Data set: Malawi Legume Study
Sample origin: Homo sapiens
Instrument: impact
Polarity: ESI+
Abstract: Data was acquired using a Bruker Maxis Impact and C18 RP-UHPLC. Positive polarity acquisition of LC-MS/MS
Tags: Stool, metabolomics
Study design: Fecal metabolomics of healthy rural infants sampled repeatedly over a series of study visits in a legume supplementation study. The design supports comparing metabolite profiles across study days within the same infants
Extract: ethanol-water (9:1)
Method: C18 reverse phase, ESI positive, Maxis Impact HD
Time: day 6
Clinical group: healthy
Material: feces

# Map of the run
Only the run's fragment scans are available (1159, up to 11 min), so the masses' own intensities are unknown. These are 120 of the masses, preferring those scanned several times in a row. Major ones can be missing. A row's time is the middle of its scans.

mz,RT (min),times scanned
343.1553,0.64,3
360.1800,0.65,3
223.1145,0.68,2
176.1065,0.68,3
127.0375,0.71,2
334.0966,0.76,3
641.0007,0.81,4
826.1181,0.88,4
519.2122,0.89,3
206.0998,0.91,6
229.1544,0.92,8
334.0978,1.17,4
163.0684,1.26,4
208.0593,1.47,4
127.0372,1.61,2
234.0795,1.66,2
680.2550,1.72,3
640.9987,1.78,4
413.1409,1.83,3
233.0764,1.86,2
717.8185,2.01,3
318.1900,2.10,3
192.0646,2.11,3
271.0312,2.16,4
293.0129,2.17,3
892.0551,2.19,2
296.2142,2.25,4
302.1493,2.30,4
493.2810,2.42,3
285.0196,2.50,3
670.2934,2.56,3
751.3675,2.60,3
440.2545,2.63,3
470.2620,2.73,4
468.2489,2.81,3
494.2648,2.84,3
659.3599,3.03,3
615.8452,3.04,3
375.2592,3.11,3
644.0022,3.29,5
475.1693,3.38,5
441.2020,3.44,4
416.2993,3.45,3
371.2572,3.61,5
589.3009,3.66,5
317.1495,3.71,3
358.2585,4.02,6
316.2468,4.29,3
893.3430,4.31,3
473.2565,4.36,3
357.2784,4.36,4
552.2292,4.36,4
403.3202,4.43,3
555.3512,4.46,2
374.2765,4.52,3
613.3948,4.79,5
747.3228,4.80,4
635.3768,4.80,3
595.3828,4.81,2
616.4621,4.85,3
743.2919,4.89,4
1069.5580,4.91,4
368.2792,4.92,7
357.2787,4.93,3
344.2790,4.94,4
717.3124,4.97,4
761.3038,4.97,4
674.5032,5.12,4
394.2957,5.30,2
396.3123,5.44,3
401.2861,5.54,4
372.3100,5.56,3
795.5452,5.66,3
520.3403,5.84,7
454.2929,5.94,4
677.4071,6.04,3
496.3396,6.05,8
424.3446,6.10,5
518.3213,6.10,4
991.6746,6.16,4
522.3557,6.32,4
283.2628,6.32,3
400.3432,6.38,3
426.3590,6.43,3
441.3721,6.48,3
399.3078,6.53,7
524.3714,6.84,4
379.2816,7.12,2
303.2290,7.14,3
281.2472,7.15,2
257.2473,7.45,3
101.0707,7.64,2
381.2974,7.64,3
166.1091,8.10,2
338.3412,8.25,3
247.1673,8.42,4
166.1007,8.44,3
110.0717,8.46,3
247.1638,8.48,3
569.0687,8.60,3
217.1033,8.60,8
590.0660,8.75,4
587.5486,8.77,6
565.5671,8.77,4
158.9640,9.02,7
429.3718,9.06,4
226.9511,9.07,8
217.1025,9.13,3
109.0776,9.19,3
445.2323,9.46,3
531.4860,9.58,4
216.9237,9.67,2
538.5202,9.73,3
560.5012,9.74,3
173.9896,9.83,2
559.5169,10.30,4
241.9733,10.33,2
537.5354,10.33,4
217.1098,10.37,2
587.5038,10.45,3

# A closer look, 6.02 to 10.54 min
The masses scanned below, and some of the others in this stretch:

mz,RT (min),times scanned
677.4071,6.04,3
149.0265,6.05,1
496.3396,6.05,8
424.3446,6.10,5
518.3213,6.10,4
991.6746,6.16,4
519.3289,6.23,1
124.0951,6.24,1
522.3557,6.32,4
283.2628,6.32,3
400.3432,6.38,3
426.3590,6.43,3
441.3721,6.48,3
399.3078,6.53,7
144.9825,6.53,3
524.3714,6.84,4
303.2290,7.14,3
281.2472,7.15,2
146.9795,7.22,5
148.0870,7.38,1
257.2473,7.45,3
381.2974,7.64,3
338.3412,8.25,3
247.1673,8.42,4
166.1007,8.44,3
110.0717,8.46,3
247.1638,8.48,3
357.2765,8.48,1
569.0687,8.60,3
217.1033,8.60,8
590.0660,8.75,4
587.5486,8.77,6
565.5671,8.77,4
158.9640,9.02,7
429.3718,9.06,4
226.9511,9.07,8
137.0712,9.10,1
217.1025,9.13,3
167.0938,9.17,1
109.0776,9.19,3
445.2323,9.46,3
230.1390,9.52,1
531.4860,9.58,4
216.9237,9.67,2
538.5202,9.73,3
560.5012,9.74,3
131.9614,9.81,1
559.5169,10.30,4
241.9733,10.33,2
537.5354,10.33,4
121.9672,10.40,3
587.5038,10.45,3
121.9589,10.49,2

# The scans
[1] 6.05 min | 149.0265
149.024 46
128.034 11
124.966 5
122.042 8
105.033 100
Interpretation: Ion formula probably C5H9O3S+.

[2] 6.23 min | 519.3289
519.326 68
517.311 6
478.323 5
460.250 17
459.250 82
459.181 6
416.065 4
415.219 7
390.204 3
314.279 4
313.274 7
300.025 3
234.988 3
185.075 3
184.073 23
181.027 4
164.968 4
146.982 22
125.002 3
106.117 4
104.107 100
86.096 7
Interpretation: Tentatively the lipid LPC 16:0 (C24H50NO7P, [M+Na]+). The selected precursor is its M+1 isotope peak. (p = 0.56)

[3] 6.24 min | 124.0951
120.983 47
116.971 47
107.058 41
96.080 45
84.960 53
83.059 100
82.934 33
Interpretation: Ion formula probably C7H11N2+. The selected precursor is its M+1 isotope peak.

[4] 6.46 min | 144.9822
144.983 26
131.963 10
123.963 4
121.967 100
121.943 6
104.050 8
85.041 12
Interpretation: Likely inorganic or metal-containing ion. (p = 0.80)

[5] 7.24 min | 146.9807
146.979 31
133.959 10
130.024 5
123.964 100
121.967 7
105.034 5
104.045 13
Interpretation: Likely inorganic or metal-containing ion. (p = 0.80)

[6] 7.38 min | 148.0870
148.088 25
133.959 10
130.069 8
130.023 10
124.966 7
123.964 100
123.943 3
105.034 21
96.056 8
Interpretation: Ion formula probably C8H10N3+. This ion alone may not settle the call. Some main peaks are unassigned, so the spectrum may be mixed.

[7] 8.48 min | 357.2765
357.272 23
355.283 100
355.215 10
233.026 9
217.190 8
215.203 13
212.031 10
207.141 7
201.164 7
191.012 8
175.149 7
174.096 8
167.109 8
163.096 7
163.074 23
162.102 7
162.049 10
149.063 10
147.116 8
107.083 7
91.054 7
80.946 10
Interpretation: Ion formula probably C24H37O2+. This scan alone may not settle the call. Some main peaks are unassigned, so the spectrum may be mixed.

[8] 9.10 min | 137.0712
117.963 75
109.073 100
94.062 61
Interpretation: Ion formula probably C7H9N2O+.

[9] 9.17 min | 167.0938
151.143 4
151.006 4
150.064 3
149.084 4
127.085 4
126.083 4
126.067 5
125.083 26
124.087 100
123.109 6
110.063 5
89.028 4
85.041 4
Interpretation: Mass differences fit C2H2O to 125.083, HNCO to 124.087. Ranked ion formulas (unconfirmed): C7H11N4O+, score 0.59. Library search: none.

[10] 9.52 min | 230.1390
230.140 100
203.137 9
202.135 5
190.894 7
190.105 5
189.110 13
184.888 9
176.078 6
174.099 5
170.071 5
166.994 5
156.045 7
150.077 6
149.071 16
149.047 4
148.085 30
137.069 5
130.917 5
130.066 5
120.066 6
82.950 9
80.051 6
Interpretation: Small ions: 120.066 C4H10NO3+, 80.051 C5H6N+. No confident formula. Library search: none.

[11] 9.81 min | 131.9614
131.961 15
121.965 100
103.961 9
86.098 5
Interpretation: Likely inorganic or metal-containing ion. (p = 0.80)

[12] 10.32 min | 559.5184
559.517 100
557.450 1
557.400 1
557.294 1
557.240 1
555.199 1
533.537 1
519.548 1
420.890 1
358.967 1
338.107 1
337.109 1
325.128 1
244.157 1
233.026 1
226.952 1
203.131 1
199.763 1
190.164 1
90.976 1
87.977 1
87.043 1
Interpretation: Ion formula probably C34H68N2NaO2+. This ion alone may not settle the call.

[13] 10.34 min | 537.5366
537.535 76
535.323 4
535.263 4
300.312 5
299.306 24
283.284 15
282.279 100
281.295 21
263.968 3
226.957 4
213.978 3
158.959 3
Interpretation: [M+H]+ of C34H68N2O2; a weak lead is N-[2-(hexadecanoylamino)ethyl]hexadecanamide, CCCCCCCCCCCCCCCC(=O)NCCNC(=O)CCCCCCCCCCCCCCC or something close to it. (p = 0.64) Likely class: Fatty Acyls.

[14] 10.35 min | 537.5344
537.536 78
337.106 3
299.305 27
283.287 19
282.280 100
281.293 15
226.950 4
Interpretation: [M+H]+ of C34H68N2O2; a weak lead is N-[2-(hexadecanoylamino)ethyl]hexadecanamide, CCCCCCCCCCCCCCCC(=O)NCCNC(=O)CCCCCCCCCCCCCCC or something close to it. (p = 0.66)

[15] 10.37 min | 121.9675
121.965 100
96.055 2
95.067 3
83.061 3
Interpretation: Likely inorganic or metal-containing ion. This scan alone may not settle the call. (p = 0.58)

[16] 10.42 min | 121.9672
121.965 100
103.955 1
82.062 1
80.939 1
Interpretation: Likely inorganic or metal-containing ion. This scan alone may not settle the call. (p = 0.55)

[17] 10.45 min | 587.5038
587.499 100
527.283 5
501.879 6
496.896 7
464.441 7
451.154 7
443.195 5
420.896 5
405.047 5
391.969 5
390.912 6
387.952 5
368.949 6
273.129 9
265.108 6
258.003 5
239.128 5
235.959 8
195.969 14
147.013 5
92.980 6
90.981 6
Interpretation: Ion formula probably C36H68NaO4+. This ion alone may not settle the call.

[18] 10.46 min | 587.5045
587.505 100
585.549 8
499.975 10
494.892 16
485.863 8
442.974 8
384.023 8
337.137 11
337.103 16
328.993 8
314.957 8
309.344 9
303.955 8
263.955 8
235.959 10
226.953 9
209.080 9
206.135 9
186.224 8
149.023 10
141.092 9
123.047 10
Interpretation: Ion formula probably C36H68NaO4+. This ion alone may not settle the call.

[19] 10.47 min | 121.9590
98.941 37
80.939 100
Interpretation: Likely inorganic or metal-containing ion. (p = 0.80)

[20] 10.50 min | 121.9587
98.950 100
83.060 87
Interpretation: Likely inorganic or metal-containing ion. This scan alone may not settle the call. (p = 0.74)

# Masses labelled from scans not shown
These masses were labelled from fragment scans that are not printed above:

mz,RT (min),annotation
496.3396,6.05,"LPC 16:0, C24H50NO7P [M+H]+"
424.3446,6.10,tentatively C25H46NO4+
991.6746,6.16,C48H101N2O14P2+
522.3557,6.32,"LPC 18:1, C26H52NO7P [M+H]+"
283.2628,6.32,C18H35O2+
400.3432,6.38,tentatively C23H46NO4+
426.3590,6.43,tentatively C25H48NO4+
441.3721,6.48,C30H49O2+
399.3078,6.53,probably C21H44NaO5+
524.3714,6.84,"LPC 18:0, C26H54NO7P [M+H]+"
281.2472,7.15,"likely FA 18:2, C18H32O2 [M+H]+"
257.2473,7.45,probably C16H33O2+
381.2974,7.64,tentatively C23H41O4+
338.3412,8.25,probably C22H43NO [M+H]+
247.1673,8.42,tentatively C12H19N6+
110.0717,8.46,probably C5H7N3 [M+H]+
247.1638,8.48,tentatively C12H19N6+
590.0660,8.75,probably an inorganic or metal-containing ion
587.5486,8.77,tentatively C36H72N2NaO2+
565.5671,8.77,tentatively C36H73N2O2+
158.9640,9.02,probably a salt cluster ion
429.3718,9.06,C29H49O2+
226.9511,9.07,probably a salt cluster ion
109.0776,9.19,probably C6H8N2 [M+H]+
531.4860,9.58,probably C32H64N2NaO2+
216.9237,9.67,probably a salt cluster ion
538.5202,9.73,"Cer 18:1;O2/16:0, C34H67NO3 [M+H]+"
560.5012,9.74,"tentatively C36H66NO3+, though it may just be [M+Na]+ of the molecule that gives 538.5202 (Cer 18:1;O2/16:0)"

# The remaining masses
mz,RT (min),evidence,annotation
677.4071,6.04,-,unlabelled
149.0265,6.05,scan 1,tentatively C5H9O3S+
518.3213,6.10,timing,probably [M+Na]+ of the molecule that gives 496.3396 (LPC 16:0)
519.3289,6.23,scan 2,perhaps an isotope peak of C24H50NNaO7P+
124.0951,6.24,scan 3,perhaps an isotope peak of C7H11N2+
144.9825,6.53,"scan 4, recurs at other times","probably an inorganic or metal-containing ion (perhaps background, or a peak's tail)"
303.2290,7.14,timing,probably [M+Na]+ of the molecule that gives 281.2472 (likely FA 18:2)
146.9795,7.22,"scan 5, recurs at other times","probably an inorganic or metal-containing ion (perhaps background, or a peak's tail)"
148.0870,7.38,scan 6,tentatively C8H10N3+ (the spectrum may be mixed)
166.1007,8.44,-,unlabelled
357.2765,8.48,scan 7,tentatively C24H37O2+ (the spectrum may be mixed)
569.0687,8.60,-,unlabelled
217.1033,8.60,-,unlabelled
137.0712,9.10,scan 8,tentatively C7H9N2O+
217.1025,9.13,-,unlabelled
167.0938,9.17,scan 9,unlabelled
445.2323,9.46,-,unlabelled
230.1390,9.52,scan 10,unlabelled
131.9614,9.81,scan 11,probably an inorganic or metal-containing ion
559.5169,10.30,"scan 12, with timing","probably [M+Na]+ of the molecule that gives 537.5354 (tentatively N-[2-(hexadecanoylamino)ethyl]hexadecanamide or an isomer), usually a lab contaminant"
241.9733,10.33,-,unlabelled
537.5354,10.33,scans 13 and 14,"tentatively N-[2-(hexadecanoylamino)ethyl]hexadecanamide or an isomer, C34H68N2O2 [M+H]+, usually a lab contaminant"
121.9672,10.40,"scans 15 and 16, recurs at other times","probably an inorganic or metal-containing ion (perhaps background, or a peak's tail)"
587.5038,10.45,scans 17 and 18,tentatively C36H68NaO4+
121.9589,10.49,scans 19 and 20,probably an inorganic or metal-containing ion

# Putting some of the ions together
- At 6.05 min, 2 masses probably come from one molecule, LPC 16:0 (C24H50NO7P): 496.3396 [M+H]+ and 518.3213 [M+Na]+.
- At 7.15 min, 2 masses probably come from one molecule, likely FA 18:2 (C18H32O2): 281.2472 [M+H]+ and 303.2290 [M+Na]+.
- At 10.33 min, 2 masses probably come from one molecule, tentatively N-[2-(hexadecanoylamino)ethyl]hexadecanamide or an isomer (C34H68N2O2), usually a lab contaminant: 537.5354 [M+H]+ and 559.5169 [M+Na]+.